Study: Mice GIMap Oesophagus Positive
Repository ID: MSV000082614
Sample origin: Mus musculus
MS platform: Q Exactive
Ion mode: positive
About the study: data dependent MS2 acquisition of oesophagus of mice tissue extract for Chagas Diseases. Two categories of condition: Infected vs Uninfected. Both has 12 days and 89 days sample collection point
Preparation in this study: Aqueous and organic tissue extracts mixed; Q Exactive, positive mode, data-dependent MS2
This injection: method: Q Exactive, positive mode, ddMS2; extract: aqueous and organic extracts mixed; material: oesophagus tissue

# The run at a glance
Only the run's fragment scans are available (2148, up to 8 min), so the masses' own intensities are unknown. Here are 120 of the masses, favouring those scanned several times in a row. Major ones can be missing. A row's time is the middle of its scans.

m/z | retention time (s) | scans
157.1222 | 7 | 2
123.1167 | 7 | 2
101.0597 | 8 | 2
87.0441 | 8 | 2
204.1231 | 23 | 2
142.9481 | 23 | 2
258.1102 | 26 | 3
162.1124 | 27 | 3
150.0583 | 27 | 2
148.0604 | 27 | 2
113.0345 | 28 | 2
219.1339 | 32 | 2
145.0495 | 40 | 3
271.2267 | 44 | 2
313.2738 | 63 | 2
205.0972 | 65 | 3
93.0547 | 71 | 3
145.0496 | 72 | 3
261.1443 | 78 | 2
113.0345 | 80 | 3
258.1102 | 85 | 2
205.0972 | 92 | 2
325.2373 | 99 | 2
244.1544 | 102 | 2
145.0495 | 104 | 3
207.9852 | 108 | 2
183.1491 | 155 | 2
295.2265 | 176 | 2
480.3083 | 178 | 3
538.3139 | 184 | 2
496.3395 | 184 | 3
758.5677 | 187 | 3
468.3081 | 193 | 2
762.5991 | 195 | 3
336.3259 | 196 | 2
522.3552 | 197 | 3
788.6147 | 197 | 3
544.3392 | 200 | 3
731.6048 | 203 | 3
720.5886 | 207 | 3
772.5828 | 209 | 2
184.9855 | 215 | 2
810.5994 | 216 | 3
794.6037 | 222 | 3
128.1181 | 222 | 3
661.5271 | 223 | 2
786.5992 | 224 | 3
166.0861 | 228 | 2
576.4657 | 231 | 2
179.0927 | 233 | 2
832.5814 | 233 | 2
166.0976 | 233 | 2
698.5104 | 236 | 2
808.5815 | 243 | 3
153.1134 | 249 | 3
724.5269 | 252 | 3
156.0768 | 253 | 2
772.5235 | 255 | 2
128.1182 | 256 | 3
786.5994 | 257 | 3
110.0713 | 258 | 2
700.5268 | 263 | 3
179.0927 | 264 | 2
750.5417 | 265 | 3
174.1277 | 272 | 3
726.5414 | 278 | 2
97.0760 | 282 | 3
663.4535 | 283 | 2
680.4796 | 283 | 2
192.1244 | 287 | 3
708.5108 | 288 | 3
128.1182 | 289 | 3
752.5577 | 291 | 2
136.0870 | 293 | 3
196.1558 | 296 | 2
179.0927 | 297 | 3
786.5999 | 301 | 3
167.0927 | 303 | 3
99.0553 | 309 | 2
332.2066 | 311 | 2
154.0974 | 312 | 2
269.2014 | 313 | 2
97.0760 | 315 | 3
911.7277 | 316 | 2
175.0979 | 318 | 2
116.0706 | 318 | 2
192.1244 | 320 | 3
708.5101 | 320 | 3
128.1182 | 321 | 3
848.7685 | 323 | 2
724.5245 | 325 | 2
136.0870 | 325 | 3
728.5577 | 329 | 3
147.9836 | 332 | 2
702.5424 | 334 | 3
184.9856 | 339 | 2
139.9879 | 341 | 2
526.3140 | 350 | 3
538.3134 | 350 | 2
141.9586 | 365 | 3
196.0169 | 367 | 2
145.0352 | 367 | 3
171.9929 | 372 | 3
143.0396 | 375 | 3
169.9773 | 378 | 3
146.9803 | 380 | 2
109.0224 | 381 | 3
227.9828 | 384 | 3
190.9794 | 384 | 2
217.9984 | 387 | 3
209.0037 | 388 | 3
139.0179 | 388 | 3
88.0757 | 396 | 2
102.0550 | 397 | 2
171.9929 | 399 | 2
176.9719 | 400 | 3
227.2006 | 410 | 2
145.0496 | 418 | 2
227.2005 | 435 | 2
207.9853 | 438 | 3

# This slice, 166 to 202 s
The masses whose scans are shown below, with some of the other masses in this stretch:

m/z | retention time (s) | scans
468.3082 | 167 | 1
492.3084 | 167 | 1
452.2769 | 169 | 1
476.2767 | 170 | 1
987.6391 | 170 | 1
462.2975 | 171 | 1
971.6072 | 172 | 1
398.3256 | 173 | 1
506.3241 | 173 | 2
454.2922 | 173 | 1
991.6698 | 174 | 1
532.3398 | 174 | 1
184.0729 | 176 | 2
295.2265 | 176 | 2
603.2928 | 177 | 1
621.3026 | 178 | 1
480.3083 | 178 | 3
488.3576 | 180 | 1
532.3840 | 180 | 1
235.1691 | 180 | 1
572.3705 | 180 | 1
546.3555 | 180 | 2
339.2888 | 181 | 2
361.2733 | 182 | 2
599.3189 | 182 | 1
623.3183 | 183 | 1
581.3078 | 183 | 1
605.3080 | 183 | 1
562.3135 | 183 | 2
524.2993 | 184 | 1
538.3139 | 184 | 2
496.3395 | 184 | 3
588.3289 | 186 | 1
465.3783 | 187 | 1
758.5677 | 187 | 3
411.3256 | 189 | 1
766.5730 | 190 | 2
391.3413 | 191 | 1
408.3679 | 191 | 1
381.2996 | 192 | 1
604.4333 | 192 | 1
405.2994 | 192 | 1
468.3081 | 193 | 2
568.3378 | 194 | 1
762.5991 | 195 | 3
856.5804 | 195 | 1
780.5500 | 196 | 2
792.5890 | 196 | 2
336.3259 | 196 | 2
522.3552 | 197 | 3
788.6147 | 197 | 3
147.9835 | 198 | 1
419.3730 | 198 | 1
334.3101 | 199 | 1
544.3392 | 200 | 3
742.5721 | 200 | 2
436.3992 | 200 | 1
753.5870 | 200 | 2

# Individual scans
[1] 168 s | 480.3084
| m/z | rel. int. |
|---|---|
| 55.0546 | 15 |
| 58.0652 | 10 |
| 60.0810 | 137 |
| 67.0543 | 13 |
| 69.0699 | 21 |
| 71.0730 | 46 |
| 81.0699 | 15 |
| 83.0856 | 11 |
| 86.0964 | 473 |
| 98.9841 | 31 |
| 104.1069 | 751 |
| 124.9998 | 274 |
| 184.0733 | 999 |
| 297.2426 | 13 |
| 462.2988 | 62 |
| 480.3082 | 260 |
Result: Level 3: LPC 15:1 | C23H46NO7P | [M+H]+.
Peaks: 60.0810 C3H10N+; 86.0964 C5H12N+; 104.1069 C5H14NO+; 124.9998 C2H6O4P+; 184.0733 C5H15NO4P+; 462.2988 C23H45NO6P+; 480.3082 C23H47NO7P+ precursor

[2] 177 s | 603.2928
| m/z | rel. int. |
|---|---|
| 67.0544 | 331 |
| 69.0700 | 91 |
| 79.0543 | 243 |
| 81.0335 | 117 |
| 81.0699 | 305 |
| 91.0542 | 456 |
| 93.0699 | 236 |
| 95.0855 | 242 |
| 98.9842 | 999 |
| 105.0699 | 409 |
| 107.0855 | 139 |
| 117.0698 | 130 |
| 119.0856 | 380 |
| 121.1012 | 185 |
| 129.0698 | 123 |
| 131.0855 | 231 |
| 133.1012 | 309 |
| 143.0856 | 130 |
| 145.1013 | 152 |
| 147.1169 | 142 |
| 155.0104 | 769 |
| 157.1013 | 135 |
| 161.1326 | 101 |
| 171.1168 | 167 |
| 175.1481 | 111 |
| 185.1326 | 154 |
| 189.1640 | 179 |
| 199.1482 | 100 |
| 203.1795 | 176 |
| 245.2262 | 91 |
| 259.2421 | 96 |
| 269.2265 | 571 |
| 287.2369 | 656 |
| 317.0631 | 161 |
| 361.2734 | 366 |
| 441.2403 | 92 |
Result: Ion formula probably C29H48O11P+.
Peaks: 67.0544 C5H7+; 69.0700 C5H9+; 79.0543 C6H7+; 81.0335 C5H5O+; 81.0699 C6H9+; 91.0542 C7H7+; 93.0699 C7H9+; 95.0855 C7H11+; 98.9842 H4O4P+; 105.0699 C8H9+; 107.0855 C8H11+; 117.0698 C9H9+; 119.0856 C9H11+; 121.1012 C9H13+; 129.0698 C10H9+; 131.0855 C10H11+; 133.1012 C10H13+; 143.0856 C11H11+; 145.1013 C11H13+; 147.1169 C11H15+; 155.0104 C3H8O5P+; 157.1013 C12H13+; 161.1326 C12H17+; 171.1168 C13H15+; 175.1481 C13H19+; 185.1326 C14H17+; 189.1640 C14H21+; 199.1482 C15H19+; 203.1795 C15H23+; 245.2262 C18H29+; 259.2421 C19H31+; 269.2265 C20H29+; 287.2369 C20H31O+; 317.0631 C9H18O10P+; 361.2734 C23H37O3+; 441.2403 C23H38O6P+

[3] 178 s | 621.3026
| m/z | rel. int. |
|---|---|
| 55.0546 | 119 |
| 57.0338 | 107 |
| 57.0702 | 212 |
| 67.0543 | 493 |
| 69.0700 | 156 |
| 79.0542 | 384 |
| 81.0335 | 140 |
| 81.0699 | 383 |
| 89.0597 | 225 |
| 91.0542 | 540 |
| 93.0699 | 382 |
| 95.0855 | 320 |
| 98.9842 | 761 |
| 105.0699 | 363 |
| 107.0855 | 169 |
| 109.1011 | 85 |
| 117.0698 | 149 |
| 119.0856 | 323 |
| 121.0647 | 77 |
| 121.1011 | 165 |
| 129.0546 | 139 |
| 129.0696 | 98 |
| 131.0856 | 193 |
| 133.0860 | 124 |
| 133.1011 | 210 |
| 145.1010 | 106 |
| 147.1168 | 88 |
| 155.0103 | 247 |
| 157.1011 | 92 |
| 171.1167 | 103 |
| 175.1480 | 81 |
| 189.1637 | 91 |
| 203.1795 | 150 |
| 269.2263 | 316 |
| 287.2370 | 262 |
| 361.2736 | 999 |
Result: Tentatively the lipid LPI 20:4 (C29H49O12P, [M+H]+).
Peaks: 55.0546 C4H7+; 57.0338 C3H5O+; 57.0702 C4H9+; 67.0543 C5H7+; 69.0700 C5H9+; 79.0542 C6H7+; 81.0335 C5H5O+; 81.0699 C6H9+; 89.0597 C4H9O2+; 91.0542 C7H7+; 93.0699 C7H9+; 95.0855 C7H11+; 98.9842 H4O4P+; 105.0699 C8H9+; 107.0855 C8H11+; 109.1011 C8H13+; 117.0698 C9H9+; 119.0856 C9H11+; 121.0647 C8H9O+; 121.1011 C9H13+; 129.0546 C6H9O3+; 129.0696 C10H9+; 131.0856 C10H11+; 133.0860 C6H13O3+; 133.1011 C10H13+; 145.1010 C11H13+; 147.1168 C11H15+; 155.0103 C3H8O5P+; 157.1011 C12H13+; 171.1167 C13H15+; 175.1480 C13H19+; 189.1637 C14H21+; 203.1795 C15H23+; 269.2263 C20H29+; 287.2370 C20H31O+; 361.2736 C23H37O3+

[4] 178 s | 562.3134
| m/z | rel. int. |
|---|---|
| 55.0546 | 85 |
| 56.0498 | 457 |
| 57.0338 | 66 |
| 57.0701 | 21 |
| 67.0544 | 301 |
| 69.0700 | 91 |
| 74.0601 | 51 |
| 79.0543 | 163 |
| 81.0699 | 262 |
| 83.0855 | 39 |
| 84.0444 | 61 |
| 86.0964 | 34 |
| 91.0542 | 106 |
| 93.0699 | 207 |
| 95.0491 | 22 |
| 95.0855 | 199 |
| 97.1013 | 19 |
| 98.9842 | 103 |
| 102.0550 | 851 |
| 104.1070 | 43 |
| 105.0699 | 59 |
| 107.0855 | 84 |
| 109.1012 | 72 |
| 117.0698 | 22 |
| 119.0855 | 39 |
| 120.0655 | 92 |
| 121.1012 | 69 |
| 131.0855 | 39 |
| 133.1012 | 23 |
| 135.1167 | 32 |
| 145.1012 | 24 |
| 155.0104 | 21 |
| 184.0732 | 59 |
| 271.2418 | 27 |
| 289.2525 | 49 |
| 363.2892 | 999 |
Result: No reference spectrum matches. Tentative formulas, best first: C27H49NO9P+, score 0.78. If right, neutral C27H48NO9P, [M+H]+. If C27H49NO9P+: peaks explained: 363.2892 C23H39O3+, 289.2525 C20H33O+, 184.0732 C5H15NO4P+, 121.1012 C9H13+, 120.0655 C4H10NO3+, 109.1012 C8H13+, 107.0855 C8H11+, 105.0699 C8H9+, 104.1070 C5H14NO+, 102.0550 C4H8NO2+, 98.9842 H4O4P+, 95.0855 C7H11+, 93.0699 C7H9+, 91.0542 C7H7+, 84.0444 C4H6NO+, 81.0699 C6H9+, 79.0543 C6H7+, 74.0601 C3H8NO+, 69.0700 C5H9+, 67.0544 C5H7+, 57.0338 C3H5O+, 56.0498 C3H6N+, 55.0546 C4H7+.

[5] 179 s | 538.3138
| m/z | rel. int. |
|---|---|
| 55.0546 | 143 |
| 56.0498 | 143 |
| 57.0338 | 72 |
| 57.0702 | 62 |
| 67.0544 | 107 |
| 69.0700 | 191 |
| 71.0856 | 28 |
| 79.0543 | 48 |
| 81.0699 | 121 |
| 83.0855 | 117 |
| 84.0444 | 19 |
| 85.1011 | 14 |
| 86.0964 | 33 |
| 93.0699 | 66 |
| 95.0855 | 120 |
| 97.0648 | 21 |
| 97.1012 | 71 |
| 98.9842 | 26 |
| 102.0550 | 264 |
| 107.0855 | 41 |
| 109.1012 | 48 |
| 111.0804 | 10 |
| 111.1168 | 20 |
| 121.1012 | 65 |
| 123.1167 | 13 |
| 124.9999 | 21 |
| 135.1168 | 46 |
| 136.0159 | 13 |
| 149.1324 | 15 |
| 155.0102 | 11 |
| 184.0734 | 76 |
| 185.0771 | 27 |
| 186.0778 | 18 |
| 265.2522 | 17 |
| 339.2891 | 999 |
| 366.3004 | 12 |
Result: Likely formula C25H48NO9P ([M+H]+, ion C25H49NO9P+). Class: Glycerophospholipids.
Peaks: 55.0546 C4H7+; 56.0498 C3H6N+; 57.0338 C3H5O+; 57.0702 C4H9+; 67.0544 C5H7+; 69.0700 C5H9+; 79.0543 C6H7+; 81.0699 C6H9+; 83.0855 C6H11+; 93.0699 C7H9+; 95.0855 C7H11+; 97.1012 C7H13+; 102.0550 C4H8NO2+; 107.0855 C8H11+; 109.1012 C8H13+; 121.1012 C9H13+; 135.1168 C10H15+; 184.0734 C5H15NO4P+; 339.2891 C21H39O3+
Possible structures for C25H48NO9P [M+H]+ (probability): 20% CCCCCCCCC=CCCCCCCCC(=O)OCC(O)COP(=O)(O)OC(C)C(N)C(=O)O; 80% not listed

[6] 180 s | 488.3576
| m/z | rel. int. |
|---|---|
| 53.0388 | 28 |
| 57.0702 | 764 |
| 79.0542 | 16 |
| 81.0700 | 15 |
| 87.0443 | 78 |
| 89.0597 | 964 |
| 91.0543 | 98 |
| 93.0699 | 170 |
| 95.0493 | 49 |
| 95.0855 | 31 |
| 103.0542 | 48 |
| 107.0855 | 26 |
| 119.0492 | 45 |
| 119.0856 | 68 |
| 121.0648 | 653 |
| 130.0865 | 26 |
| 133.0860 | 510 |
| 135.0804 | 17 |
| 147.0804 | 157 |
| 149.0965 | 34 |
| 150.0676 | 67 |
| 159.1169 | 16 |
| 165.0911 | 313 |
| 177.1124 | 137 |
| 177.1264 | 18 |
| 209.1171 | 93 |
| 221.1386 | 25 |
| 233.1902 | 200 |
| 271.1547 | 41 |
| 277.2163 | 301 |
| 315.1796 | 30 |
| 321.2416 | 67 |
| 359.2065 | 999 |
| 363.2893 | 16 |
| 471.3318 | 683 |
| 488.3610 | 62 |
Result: [M+NH4]+ of C26H46O7, probably CC(C)(C)CC(C)(C)c1ccc(OCCOCCOCCOCCOCCOCCO)cc1. Class: Benzene and substituted derivatives.
Peaks: 57.0702 C4H9+ (piece *C(C)(C)C); 87.0443 C4H7O2+; 91.0543 C7H7+; 93.0699 C7H9+; 95.0493 C6H7O+; 103.0542 C8H7+; 119.0492 C8H7O+; 119.0856 C9H11+; 121.0648 C8H9O+; 147.0804 C10H11O+; 165.0911 C10H13O2+; 209.1171 C12H17O3+; 233.1902 C16H25O+ (piece *CCOc1ccc(C(C)(C)CC(C)(C)C)cc1); 271.1547 C14H23O5+; 359.2065 C18H31O7+ (piece *c1ccc(OCCOCCOCCOCCOCCOCCO)cc1); 471.3318 C26H47O7+; 488.3610 C26H50NO7+ precursor
Possible structures for C26H46O7 [M+NH4]+ (probability): 78% CC(C)(C)CC(C)(C)c1ccc(OCCOCCOCCOCCOCCOCCO)cc1; 22% not listed

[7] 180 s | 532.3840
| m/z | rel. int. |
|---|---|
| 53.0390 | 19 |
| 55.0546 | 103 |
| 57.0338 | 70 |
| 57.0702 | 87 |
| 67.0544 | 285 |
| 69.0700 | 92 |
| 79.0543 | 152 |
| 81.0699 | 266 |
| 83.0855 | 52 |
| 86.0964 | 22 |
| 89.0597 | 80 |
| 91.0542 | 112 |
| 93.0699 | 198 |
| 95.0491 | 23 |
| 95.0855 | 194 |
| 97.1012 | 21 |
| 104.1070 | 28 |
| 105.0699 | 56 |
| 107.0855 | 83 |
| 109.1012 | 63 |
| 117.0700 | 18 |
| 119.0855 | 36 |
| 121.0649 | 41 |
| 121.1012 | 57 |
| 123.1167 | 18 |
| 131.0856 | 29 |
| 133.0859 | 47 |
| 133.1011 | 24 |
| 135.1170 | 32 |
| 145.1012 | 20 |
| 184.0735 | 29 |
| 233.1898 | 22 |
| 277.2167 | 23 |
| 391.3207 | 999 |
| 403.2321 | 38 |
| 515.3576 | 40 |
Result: Ion formula probably C28H54NO8+. The call may need more than this one scan.
Peaks: 55.0546 C4H7+; 57.0338 C3H5O+; 57.0702 C4H9+; 67.0544 C5H7+; 69.0700 C5H9+; 79.0543 C6H7+; 81.0699 C6H9+; 83.0855 C6H11+; 91.0542 C7H7+; 93.0699 C7H9+; 95.0855 C7H11+; 105.0699 C8H9+; 107.0855 C8H11+; 109.1012 C8H13+; 121.0649 C8H9O+; 121.1012 C9H13+; 391.3207 C25H43O3+
Possible structures for C28H50O8 [M+NH4]+ (probability): 35% CC(C)(C)CC(C)(C)c1ccc(OCCOCCOCCOCCOCCOCCOCCO)cc1; 65% not listed

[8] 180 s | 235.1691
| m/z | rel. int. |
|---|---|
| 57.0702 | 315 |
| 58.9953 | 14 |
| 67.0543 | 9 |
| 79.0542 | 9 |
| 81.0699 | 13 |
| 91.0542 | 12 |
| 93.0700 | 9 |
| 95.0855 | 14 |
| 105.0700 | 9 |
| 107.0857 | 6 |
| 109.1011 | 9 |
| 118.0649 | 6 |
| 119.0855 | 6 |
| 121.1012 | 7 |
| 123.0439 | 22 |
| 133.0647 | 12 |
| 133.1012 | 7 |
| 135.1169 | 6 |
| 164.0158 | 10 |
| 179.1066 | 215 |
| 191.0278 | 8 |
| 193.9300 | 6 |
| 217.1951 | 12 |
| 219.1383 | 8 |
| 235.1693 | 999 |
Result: [M+H]+ of C15H22O2; a weak lead is 3,5-Ditert-butyl-4-hydroxybenzaldehyde, CC(C)(C)c1cc(C=O)cc(C(C)(C)C)c1O or something close to it.
Peaks: 57.0702 C4H9+; 81.0699 C6H9+; 95.0855 C7H11+; 123.0439 C7H7O2+; 179.1066 C11H15O2+; 235.1693 C15H23O2+ precursor
Possible structures for C15H22O2 [M+H]+ (probability): 43% 3,5-Ditert-butyl-4-hydroxybenzaldehyde, CC(C)(C)c1cc(C=O)cc(C(C)(C)C)c1O; 6% 3,5-Di-tert-butylsalicylaldehyde, CC(C)(C)c1cc(C=O)c(O)c(C(C)(C)C)c1; 51% not listed

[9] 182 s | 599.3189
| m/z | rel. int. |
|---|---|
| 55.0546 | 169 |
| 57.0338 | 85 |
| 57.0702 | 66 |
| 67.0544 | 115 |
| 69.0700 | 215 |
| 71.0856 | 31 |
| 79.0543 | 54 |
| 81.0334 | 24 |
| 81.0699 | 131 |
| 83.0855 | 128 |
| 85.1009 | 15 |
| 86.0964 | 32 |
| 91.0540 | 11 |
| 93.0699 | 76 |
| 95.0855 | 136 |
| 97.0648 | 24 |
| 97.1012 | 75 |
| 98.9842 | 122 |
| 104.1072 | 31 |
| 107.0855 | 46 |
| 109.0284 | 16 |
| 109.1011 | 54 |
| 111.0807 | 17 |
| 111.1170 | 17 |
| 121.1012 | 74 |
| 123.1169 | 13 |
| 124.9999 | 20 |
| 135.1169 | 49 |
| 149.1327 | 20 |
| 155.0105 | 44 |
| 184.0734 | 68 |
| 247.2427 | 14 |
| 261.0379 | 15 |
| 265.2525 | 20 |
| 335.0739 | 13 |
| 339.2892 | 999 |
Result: [M+H]+ of LPI 18:1, C27H51O12P.
Peaks: 55.0546 C4H7+; 57.0338 C3H5O+; 57.0702 C4H9+; 67.0544 C5H7+; 69.0700 C5H9+; 79.0543 C6H7+; 81.0699 C6H9+; 83.0855 C6H11+; 93.0699 C7H9+; 95.0855 C7H11+; 97.1012 C7H13+; 98.9842 H4O4P+; 107.0855 C8H11+; 109.1011 C8H13+; 121.1012 C9H13+; 135.1169 C10H15+; 155.0105 C3H8O5P+; 339.2892 C21H39O3+

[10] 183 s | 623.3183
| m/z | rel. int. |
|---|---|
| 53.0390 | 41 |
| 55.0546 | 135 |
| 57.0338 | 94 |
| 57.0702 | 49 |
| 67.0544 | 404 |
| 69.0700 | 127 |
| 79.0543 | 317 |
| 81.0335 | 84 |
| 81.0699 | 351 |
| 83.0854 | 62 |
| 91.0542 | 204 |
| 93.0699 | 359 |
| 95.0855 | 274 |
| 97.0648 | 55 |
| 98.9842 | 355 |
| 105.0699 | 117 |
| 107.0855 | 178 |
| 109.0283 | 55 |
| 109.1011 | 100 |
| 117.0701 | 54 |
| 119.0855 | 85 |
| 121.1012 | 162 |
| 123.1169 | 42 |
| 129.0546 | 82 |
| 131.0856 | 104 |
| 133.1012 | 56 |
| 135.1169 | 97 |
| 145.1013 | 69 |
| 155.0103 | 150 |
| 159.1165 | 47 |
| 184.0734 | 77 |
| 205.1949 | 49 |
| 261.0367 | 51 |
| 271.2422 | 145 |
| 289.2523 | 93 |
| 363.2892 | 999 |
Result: Tentatively the lipid LPI 20:3 (C29H51O12P, [M+H]+).
Peaks: 53.0390 C4H5+; 55.0546 C4H7+; 57.0338 C3H5O+; 57.0702 C4H9+; 67.0544 C5H7+; 69.0700 C5H9+; 79.0543 C6H7+; 81.0335 C5H5O+; 81.0699 C6H9+; 83.0854 C6H11+; 91.0542 C7H7+; 93.0699 C7H9+; 95.0855 C7H11+; 97.0648 C6H9O+; 98.9842 H4O4P+; 105.0699 C8H9+; 107.0855 C8H11+; 109.0283 C6H5O2+; 109.1011 C8H13+; 117.0701 C9H9+; 119.0855 C9H11+; 121.1012 C9H13+; 123.1169 C9H15+; 129.0546 C6H9O3+; 131.0856 C10H11+; 133.1012 C10H13+; 135.1169 C10H15+; 145.1013 C11H13+; 155.0103 C3H8O5P+; 159.1165 C12H15+; 205.1949 C15H25+; 261.0367 C6H14O9P+; 271.2422 C20H31+; 289.2523 C20H33O+; 363.2892 C23H39O3+

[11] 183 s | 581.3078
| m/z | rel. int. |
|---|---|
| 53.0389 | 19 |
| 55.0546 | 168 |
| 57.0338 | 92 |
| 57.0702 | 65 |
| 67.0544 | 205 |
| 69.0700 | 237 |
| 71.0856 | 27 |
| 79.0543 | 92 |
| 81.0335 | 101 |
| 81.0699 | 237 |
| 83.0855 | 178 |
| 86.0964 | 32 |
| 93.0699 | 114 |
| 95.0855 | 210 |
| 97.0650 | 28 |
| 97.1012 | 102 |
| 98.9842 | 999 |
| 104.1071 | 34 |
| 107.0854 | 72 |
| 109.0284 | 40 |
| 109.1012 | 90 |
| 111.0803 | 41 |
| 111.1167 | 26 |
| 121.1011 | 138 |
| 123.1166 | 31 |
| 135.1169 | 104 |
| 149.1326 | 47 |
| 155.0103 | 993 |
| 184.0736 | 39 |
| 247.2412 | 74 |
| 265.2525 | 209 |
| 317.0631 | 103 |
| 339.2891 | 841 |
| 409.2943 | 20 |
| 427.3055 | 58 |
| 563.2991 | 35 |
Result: Comes out with scan 9, and the two masses fit one molecule, C27H51O12P, as [M+H]+ there and [M+H-H2O]+ here. So this ion is probably C27H50O11P+.
Peaks: 55.0546 C4H7+; 57.0338 C3H5O+; 57.0702 C4H9+; 67.0544 C5H7+; 69.0700 C5H9+; 79.0543 C6H7+; 81.0335 C5H5O+; 81.0699 C6H9+; 83.0855 C6H11+; 93.0699 C7H9+; 95.0855 C7H11+; 97.1012 C7H13+; 98.9842 H4O4P+; 107.0854 C8H11+; 109.1012 C8H13+; 111.0803 C7H11O+; 121.1011 C9H13+; 135.1169 C10H15+; 149.1326 C11H17+; 155.0103 C3H8O5P+; 247.2412 C18H31+; 265.2525 C18H33O+; 317.0631 C9H18O10P+; 339.2891 C21H39O3+; 427.3055 C24H43O6+

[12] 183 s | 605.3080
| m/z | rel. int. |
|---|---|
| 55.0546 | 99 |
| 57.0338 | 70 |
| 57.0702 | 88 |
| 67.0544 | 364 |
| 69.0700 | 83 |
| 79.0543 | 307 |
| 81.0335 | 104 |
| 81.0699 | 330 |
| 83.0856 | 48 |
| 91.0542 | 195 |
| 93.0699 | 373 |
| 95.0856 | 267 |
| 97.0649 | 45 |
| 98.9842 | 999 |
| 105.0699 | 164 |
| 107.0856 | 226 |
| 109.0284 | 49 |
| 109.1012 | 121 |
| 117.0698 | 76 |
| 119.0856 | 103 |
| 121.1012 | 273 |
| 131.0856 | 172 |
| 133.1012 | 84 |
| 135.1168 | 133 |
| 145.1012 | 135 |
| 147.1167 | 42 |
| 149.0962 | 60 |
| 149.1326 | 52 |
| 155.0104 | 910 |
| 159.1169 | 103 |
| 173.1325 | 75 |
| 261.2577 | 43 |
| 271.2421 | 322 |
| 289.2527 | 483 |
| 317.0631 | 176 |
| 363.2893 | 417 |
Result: Appears at about the same time as scan 10, and the two masses fit one molecule, C29H51O12P, as [M+H]+ there and [M+H-H2O]+ here. That would make the ion C29H50O11P+.
Peaks: 55.0546 C4H7+; 57.0338 C3H5O+; 57.0702 C4H9+; 67.0544 C5H7+; 69.0700 C5H9+; 79.0543 C6H7+; 81.0335 C5H5O+; 81.0699 C6H9+; 83.0856 C6H11+; 91.0542 C7H7+; 93.0699 C7H9+; 95.0856 C7H11+; 97.0649 C6H9O+; 98.9842 H4O4P+; 105.0699 C8H9+; 107.0856 C8H11+; 109.0284 C6H5O2+; 109.1012 C8H13+; 117.0698 C9H9+; 119.0856 C9H11+; 121.1012 C9H13+; 131.0856 C10H11+; 133.1012 C10H13+; 135.1168 C10H15+; 145.1012 C11H13+; 147.1167 C11H15+; 149.0962 C10H13O+; 149.1326 C11H17+; 155.0104 C3H8O5P+; 159.1169 C12H15+; 173.1325 C13H17+; 261.2577 C19H33+; 271.2421 C20H31+; 289.2527 C20H33O+; 317.0631 C9H18O10P+; 363.2893 C23H39O3+

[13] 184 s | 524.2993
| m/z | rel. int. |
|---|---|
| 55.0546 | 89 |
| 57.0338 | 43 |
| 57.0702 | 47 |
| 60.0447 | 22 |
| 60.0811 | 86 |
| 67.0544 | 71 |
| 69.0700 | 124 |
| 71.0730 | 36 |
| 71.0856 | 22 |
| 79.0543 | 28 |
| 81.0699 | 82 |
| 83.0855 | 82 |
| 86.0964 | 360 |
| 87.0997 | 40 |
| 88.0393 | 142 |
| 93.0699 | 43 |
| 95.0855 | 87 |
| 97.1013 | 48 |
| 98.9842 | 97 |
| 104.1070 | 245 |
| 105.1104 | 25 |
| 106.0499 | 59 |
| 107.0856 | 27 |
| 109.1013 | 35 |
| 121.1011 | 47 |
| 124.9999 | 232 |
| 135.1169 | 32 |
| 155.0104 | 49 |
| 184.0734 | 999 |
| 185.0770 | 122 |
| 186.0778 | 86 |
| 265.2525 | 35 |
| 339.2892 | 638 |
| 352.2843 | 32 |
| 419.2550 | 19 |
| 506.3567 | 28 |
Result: Likely formula C24H46NO9P ([M+H]+, ion C24H47NO9P+). This scan alone may not settle the call.
Peaks: 55.0546 C4H7+; 57.0338 C3H5O+; 57.0702 C4H9+; 60.0811 C3H10N+; 67.0544 C5H7+; 69.0700 C5H9+; 81.0699 C6H9+; 83.0855 C6H11+; 86.0964 C5H12N+; 88.0393 C3H6NO2+; 93.0699 C7H9+; 95.0855 C7H11+; 97.1013 C7H13+; 98.9842 H4O4P+; 104.1070 C5H14NO+; 106.0499 C3H8NO3+; 121.1011 C9H13+; 124.9999 C2H6O4P+; 155.0104 C3H8O5P+; 184.0734 C5H15NO4P+; 339.2892 C21H39O3+

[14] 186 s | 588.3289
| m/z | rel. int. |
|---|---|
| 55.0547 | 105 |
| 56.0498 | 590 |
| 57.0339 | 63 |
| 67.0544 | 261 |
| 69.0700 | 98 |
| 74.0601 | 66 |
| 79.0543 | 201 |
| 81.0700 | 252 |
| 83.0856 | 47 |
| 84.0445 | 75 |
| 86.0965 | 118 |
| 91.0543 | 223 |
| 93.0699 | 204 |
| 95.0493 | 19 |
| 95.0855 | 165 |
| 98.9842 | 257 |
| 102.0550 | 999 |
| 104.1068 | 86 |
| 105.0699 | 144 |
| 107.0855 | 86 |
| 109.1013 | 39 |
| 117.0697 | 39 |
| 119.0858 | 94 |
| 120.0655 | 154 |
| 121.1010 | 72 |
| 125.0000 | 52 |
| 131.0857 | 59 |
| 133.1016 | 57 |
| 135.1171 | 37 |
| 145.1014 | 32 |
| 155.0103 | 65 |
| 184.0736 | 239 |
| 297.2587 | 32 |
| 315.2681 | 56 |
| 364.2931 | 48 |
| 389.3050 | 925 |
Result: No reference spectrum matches. Tentative formulas, best first: C29H51NO9P+, score 0.78. If right, neutral C29H50NO9P, [M+H]+. If C29H51NO9P+: assigned product ions: 389.3050 C25H41O3+, 315.2681 C22H35O+, 184.0736 C5H15NO4P+, 155.0103 C3H8O5P+, 133.1016 C10H13+, 131.0857 C10H11+, 125.0000 C2H6O4P+, 121.1010 C9H13+, 120.0655 C4H10NO3+, 119.0858 C9H11+, 107.0855 C8H11+, 105.0699 C8H9+, 104.1068 C5H14NO+, 102.0550 C4H8NO2+, 98.9842 H4O4P+, 95.0855 C7H11+, 93.0699 C7H9+, 91.0543 C7H7+, 86.0965 C5H12N+, 84.0445 C4H6NO+, 83.0856 C6H11+, 81.0700 C6H9+, 79.0543 C6H7+, 74.0601 C3H8NO+, 69.0700 C5H9+, 67.0544 C5H7+, 57.0339 C3H5O+, 56.0498 C3H6N+, 55.0547 C4H7+.

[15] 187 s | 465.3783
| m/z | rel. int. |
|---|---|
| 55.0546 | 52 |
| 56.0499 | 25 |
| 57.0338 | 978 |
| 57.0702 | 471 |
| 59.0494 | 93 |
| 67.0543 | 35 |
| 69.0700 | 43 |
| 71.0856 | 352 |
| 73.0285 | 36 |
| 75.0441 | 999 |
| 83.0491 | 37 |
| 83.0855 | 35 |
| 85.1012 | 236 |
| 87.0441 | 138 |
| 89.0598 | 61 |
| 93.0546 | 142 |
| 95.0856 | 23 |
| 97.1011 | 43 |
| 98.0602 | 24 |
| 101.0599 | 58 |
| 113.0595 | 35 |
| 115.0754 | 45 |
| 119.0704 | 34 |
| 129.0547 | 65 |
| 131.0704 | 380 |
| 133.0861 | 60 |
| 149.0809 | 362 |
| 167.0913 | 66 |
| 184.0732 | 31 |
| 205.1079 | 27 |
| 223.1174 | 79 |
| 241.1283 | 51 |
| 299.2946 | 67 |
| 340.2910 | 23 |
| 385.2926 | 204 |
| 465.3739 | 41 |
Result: [M+H]+ of C25H52O7; a weak lead is CCCCCCCCCCCCCCCCOCC(O)COCC(O)COCC(O)CO or something close to it. Class: Glycerolipids.
Peaks: 55.0546 C4H7+; 57.0338 C3H5O+; 57.0702 C4H9+; 59.0494 C3H7O+; 69.0700 C5H9+; 71.0856 C5H11+; 75.0441 C3H7O2+; 85.1012 C6H13+; 87.0441 C4H7O2+; 93.0546 C3H9O3+; 97.1011 C7H13+; 101.0599 C5H9O2+; 115.0754 C6H11O2+; 129.0547 C6H9O3+; 131.0704 C6H11O3+; 149.0809 C6H13O4+; 167.0913 C6H15O5+; 223.1174 C9H19O6+; 241.1283 C9H21O7+; 299.2946 C19H39O2+; 465.3739 C25H53O7+ precursor

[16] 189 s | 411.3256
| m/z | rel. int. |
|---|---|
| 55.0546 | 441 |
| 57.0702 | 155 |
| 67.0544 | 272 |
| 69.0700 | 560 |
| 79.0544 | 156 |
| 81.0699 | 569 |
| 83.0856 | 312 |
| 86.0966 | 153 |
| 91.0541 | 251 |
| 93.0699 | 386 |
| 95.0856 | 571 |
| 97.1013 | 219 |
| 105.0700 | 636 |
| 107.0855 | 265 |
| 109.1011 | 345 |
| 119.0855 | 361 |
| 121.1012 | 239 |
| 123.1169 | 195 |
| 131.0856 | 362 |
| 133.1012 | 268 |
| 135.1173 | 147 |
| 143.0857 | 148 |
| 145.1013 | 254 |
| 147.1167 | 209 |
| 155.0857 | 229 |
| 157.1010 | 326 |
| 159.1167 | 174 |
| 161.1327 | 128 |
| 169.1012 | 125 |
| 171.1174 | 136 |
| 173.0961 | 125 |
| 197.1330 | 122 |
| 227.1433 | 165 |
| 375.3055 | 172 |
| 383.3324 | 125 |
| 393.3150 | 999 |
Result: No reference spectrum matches. No confident formula. Mass differences fit H2O to 393.3150, 2 H2O to 375.3055. Low-mass fragments fit 171.1174 C13H15+, 169.1012 C13H13+, 161.1327 C12H17+, 159.1167 C12H15+, 157.1010 C12H13+, 155.0857 C12H11+, 147.1167 C11H15+, 145.1013 C11H13+, 143.0857 C11H11+, 135.1173 C10H15+, 133.1012 C10H13+, 131.0856 C10H11+, 123.1169 C9H15+, 121.1012 C9H13+, 119.0855 C9H11+, 109.1011 C8H13+, 107.0855 C8H11+, 105.0700 C8H9+, 97.1013 C7H13+, 95.0856 C7H11+, 93.0699 C7H9+, 91.0541 C7H7+, 86.0966 C5H12N+, 83.0856 C6H11+, 81.0699 C6H9+, 79.0544 C6H7+, 69.0700 C5H9+, 67.0544 C5H7+, 57.0702 C4H9+, 55.0546 C4H7+.

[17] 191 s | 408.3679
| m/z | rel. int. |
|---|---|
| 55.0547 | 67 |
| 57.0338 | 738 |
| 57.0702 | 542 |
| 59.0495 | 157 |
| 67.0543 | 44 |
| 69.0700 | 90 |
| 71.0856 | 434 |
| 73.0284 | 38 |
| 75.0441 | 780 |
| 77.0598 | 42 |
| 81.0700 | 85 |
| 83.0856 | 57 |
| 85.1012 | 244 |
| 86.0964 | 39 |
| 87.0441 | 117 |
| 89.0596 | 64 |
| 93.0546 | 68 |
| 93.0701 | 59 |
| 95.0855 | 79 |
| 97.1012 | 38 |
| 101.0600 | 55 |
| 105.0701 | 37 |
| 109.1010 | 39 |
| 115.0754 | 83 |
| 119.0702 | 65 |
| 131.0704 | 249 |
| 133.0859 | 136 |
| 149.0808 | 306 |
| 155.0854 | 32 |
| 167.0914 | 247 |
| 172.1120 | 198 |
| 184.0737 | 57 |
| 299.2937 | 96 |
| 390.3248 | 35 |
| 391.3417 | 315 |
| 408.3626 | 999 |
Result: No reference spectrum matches. No confident formula. Mass differences fit NH3 to 391.3417. Low-mass fragments fit 172.1120 C12H14N+, 167.0914 C6H15O5+, 149.0808 C6H13O4+, 133.0859 C6H13O3+, 131.0704 C6H11O3+, 119.0702 C5H11O3+, 115.0754 C6H11O2+, 109.1010 C8H13+, 101.0600 C5H9O2+, 95.0855 C7H11+, 93.0701 C7H9+, 93.0546 C3H9O3+, 89.0596 C4H9O2+, 87.0441 C4H7O2+, 86.0964 C5H12N+, 85.1012 C6H13+, 83.0856 C6H11+, 81.0700 C6H9+, 77.0598 C3H9O2+, 75.0441 C3H7O2+, 71.0856 C5H11+, 69.0700 C5H9+, 67.0543 C5H7+, 59.0495 C3H7O+, 57.0702 C4H9+, 57.0338 C3H5O+, 55.0547 C4H7+.

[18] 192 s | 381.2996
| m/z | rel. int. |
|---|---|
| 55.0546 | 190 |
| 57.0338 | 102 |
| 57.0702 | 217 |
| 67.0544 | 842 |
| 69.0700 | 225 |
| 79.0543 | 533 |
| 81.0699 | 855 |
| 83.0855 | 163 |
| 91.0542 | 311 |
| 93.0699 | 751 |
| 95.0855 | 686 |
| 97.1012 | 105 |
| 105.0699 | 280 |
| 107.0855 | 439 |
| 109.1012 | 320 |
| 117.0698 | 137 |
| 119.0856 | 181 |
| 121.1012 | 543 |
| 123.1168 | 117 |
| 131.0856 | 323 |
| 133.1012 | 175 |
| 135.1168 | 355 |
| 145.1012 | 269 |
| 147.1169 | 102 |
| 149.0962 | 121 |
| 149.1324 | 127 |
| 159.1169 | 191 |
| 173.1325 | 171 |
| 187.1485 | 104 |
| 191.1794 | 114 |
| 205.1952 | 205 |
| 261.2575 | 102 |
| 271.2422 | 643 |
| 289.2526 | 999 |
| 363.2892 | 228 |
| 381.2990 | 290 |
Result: Likely formula C23H40O4 ([M+H]+, ion C23H41O4+). Class: Glycerolipids.
Peaks: 55.0546 C4H7+; 57.0338 C3H5O+; 57.0702 C4H9+; 67.0544 C5H7+; 69.0700 C5H9+; 79.0543 C6H7+; 81.0699 C6H9+; 83.0855 C6H11+; 91.0542 C7H7+; 93.0699 C7H9+; 95.0855 C7H11+; 97.1012 C7H13+; 105.0699 C8H9+; 107.0855 C8H11+; 109.1012 C8H13+; 117.0698 C9H9+; 119.0856 C9H11+; 121.1012 C9H13+; 123.1168 C9H15+; 131.0856 C10H11+; 133.1012 C10H13+; 135.1168 C10H15+; 145.1012 C11H13+; 147.1169 C11H15+; 149.0962 C10H13O+; 149.1324 C11H17+; 159.1169 C12H15+; 173.1325 C13H17+; 187.1485 C14H19+; 191.1794 C14H23+; 205.1952 C15H25+; 261.2575 C19H33+; 271.2422 C20H31+; 289.2526 C20H33O+; 363.2892 C23H39O3+; 381.2990 C23H41O4+ precursor

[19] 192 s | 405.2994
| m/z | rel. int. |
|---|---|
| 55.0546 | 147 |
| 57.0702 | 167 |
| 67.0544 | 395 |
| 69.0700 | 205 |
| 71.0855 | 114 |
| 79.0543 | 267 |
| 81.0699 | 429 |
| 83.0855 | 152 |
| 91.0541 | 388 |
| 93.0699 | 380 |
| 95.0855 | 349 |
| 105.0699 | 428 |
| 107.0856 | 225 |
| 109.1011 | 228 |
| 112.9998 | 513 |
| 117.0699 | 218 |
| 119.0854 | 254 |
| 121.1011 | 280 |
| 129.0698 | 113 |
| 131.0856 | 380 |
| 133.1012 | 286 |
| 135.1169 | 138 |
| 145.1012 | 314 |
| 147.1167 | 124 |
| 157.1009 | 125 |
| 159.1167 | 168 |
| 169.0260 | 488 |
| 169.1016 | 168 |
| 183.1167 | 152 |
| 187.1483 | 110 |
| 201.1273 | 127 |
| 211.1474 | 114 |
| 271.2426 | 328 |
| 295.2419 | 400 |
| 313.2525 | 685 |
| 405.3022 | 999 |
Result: Tentatively the lipid MG 22:5 (C25H40O4, [M+H]+).
Peaks: 55.0546 C4H7+; 57.0702 C4H9+; 67.0544 C5H7+; 69.0700 C5H9+; 71.0855 C5H11+; 79.0543 C6H7+; 81.0699 C6H9+; 83.0855 C6H11+; 91.0541 C7H7+; 93.0699 C7H9+; 95.0855 C7H11+; 105.0699 C8H9+; 107.0856 C8H11+; 109.1011 C8H13+; 117.0699 C9H9+; 119.0854 C9H11+; 121.1011 C9H13+; 129.0698 C10H9+; 131.0856 C10H11+; 133.1012 C10H13+; 135.1169 C10H15+; 145.1012 C11H13+; 147.1167 C11H15+; 157.1009 C12H13+; 159.1167 C12H15+; 169.1016 C13H13+; 183.1167 C14H15+; 187.1483 C14H19+; 201.1273 C14H17O+; 211.1474 C16H19+; 271.2426 C20H31+; 295.2419 C22H31+; 313.2525 C22H33O+; 405.3022 C25H41O4+ precursor

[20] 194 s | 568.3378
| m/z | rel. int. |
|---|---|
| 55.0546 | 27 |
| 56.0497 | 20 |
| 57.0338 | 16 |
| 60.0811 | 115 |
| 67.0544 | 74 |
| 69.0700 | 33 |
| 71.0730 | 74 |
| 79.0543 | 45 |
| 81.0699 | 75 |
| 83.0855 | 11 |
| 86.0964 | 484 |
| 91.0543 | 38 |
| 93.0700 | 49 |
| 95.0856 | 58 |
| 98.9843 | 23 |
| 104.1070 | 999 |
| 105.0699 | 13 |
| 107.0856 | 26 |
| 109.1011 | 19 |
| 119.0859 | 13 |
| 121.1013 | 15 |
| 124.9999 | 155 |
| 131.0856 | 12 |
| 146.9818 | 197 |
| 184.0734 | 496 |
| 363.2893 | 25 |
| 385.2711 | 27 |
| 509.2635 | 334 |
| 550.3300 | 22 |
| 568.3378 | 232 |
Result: Ion formula probably C28H52NNaO7P+. Class: Glycerophospholipids.
Peaks: 60.0811 C3H10N+; 67.0544 C5H7+; 79.0543 C6H7+; 81.0699 C6H9+; 86.0964 C5H12N+; 93.0700 C7H9+; 95.0856 C7H11+; 104.1070 C5H14NO+; 146.9818 C2H5NaO4P+; 509.2635 C25H43NaO7P+; 568.3378 C28H52NNaO7P+ precursor

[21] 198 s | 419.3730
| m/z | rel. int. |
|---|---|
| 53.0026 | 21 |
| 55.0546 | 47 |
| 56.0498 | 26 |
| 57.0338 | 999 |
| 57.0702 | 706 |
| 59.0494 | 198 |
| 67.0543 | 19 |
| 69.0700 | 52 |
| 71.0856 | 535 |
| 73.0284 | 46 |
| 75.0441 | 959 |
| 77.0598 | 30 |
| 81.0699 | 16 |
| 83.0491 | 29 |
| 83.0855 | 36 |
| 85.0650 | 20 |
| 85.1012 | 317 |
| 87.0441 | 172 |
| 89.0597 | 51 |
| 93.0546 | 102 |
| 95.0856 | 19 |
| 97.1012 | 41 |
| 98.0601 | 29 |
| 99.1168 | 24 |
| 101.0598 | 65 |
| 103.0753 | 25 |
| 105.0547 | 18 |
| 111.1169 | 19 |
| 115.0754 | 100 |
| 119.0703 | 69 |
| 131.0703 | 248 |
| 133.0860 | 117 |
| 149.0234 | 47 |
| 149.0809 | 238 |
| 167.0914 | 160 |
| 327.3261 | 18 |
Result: [M+H]+ of C24H50O5; a weak lead is 3-(2-hydroxy-3-octadecoxypropoxy)propane-1,2-diol, CCCCCCCCCCCCCCCCCCOCC(O)COCC(O)CO or something close to it. Class: Glycerolipids.
Peaks: 55.0546 C4H7+; 57.0338 C3H5O+; 57.0702 C4H9+; 59.0494 C3H7O+; 69.0700 C5H9+; 71.0856 C5H11+; 73.0284 C3H5O2+; 75.0441 C3H7O2+; 85.1012 C6H13+; 87.0441 C4H7O2+; 93.0546 C3H9O3+; 97.1012 C7H13+; 101.0598 C5H9O2+; 115.0754 C6H11O2+; 119.0703 C5H11O3+; 131.0703 C6H11O3+; 149.0809 C6H13O4+; 167.0914 C6H15O5+
Possible structures for C24H50O5 [M+H]+ (probability): 30% 3-(2-hydroxy-3-octadecoxypropoxy)propane-1,2-diol, CCCCCCCCCCCCCCCCCCOCC(O)COCC(O)CO; 23% CC(C)CCCCCCCCCCCCCCCOCC(O)COCC(O)CO; 5% CCCCCCC(C)CCCCCCCCCCOCC(O)COCC(O)CO; 42% not listed

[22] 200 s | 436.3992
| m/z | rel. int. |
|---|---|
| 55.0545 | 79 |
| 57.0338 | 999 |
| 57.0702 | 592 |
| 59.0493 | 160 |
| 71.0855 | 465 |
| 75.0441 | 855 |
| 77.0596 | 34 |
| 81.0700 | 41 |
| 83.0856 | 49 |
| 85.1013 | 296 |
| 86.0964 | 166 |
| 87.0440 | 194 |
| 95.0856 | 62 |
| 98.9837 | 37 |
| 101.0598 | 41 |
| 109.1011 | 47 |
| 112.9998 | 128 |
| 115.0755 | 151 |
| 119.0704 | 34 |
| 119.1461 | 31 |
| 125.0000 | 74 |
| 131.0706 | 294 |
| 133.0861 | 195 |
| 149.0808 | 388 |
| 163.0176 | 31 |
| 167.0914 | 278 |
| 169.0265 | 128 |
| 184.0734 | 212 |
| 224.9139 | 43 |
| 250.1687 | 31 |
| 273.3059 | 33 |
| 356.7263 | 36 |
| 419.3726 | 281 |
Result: Appears at about the same time as scan 21, and the two masses fit one molecule, C24H50O5, as [M+H]+ there and [M+NH4]+ here. [M+NH4]+ of C24H50O5; a weak lead is 3-(2-hydroxy-3-octadecoxypropoxy)propane-1,2-diol, CCCCCCCCCCCCCCCCCCOCC(O)COCC(O)CO or something close to it. Class: Glycerolipids.
Peaks: 55.0545 C4H7+; 57.0338 C3H5O+; 57.0702 C4H9+; 59.0493 C3H7O+; 71.0855 C5H11+; 75.0441 C3H7O2+; 81.0700 C6H9+; 83.0856 C6H11+; 85.1013 C6H13+; 87.0440 C4H7O2+; 95.0856 C7H11+; 101.0598 C5H9O2+; 109.1011 C8H13+; 115.0755 C6H11O2+; 131.0706 C6H11O3+; 149.0808 C6H13O4+; 167.0914 C6H15O5+; 419.3726 C24H51O5+
Possible structures for C24H50O5 [M+NH4]+ (probability): 26% 3-(2-hydroxy-3-octadecoxypropoxy)propane-1,2-diol, CCCCCCCCCCCCCCCCCCOCC(O)COCC(O)CO; 17% CC(C)CCCCCCCCCCCCCCCOCC(O)COCC(O)CO; 12% CCCCCCC(C)CCCCCCCCCCOCC(O)COCC(O)CO; 45% not listed

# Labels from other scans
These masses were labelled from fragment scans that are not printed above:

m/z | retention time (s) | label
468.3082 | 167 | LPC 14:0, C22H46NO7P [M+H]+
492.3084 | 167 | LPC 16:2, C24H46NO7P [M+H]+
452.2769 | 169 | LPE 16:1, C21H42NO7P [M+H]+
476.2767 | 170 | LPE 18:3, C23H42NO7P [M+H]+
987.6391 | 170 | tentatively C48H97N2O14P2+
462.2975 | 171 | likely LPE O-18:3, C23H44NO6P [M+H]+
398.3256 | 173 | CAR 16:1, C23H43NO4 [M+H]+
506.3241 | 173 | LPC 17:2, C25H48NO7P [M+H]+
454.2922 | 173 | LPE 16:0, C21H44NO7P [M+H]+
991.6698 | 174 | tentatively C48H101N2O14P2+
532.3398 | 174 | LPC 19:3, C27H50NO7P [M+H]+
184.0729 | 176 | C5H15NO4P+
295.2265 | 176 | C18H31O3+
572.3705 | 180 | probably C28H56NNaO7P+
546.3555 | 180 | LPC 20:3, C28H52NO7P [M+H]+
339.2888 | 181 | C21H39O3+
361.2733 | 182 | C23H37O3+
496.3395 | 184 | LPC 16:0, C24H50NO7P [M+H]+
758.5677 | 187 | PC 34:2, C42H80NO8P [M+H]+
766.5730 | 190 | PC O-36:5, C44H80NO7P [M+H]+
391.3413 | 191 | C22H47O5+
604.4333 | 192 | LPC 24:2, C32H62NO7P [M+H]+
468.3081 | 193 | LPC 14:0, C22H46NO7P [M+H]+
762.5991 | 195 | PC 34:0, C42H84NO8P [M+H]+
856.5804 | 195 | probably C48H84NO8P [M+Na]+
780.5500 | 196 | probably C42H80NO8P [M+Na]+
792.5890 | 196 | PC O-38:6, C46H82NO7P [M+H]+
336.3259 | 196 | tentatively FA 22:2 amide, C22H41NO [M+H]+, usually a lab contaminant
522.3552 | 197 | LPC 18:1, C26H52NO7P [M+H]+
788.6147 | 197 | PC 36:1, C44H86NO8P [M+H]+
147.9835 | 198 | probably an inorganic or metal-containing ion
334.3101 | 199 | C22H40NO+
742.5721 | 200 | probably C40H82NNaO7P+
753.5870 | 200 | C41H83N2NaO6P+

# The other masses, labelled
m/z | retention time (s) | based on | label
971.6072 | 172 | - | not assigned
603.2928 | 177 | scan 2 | tentatively C29H48O11P+
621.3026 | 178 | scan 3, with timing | tentatively LPI 20:4, C29H49O12P [M+H]+, though it may just be [M+Na]+ of the molecule that gives 599.3189 (LPI 18:1)
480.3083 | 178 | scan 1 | LPC 15:1, C23H46NO7P [M+H]+
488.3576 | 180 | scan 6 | likely CC(C)(C)CC(C)(C)c1ccc(OCCOCCOCCOCCOCCOCCO)cc1, C26H46O7 [M+NH4]+, usually a lab contaminant
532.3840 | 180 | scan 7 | tentatively C28H54NO8+
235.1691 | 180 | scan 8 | tentatively 3,5-Ditert-butyl-4-hydroxybenzaldehyde or an isomer, C15H22O2 [M+H]+, usually a lab contaminant
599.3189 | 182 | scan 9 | LPI 18:1, C27H51O12P [M+H]+
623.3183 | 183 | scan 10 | tentatively LPI 20:3, C29H51O12P [M+H]+
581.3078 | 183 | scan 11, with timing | probably [M+H-H2O]+ of the molecule that gives 599.3189 (LPI 18:1)
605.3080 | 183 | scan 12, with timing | probably [M+H-H2O]+ of the molecule that gives 623.3183 (tentatively LPI 20:3)
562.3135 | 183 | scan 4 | not assigned
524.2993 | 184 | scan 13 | probably C24H46NO9P [M+H]+
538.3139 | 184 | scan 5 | probably C25H48NO9P [M+H]+
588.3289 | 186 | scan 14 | not assigned
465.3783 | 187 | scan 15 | tentatively CCCCCCCCCCCCCCCCOCC(O)COCC(O)COCC(O)CO or an isomer, C25H52O7 [M+H]+
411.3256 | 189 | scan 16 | not assigned
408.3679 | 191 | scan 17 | not assigned
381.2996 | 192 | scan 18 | probably C23H40O4 [M+H]+
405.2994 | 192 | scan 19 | tentatively MG 22:5, C25H40O4 [M+H]+
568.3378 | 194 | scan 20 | tentatively C28H52NNaO7P+
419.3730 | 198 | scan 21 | tentatively 3-(2-hydroxy-3-octadecoxypropoxy)propane-1,2-diol or an isomer, C24H50O5 [M+H]+, usually a lab contaminant
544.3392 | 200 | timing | probably [M+Na]+ of the molecule that gives 522.3552 (LPC 18:1)
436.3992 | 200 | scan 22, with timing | probably [M+NH4]+ of the molecule that gives 419.3730 (C24H50O5), usually a lab contaminant

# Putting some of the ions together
- At 182 s, 2 masses probably come from one molecule, LPI 18:1 (C27H51O12P): 599.3189 [M+H]+ and 581.3078 [M+H-H2O]+.
- At 183 s, 2 masses probably come from one molecule, tentatively LPI 20:3 (C29H51O12P): 623.3183 [M+H]+ and 605.3080 [M+H-H2O]+.
- At 197 s, 2 masses probably come from one molecule, LPC 18:1 (C26H52NO7P): 522.3552 [M+H]+ and 544.3392 [M+Na]+.
- At 198 s, 2 masses probably come from one molecule, tentatively 3-(2-hydroxy-3-octadecoxypropoxy)propane-1,2-diol or an isomer (C24H50O5), usually a lab contaminant: 419.3730 [M+H]+ and 436.3992 [M+NH4]+.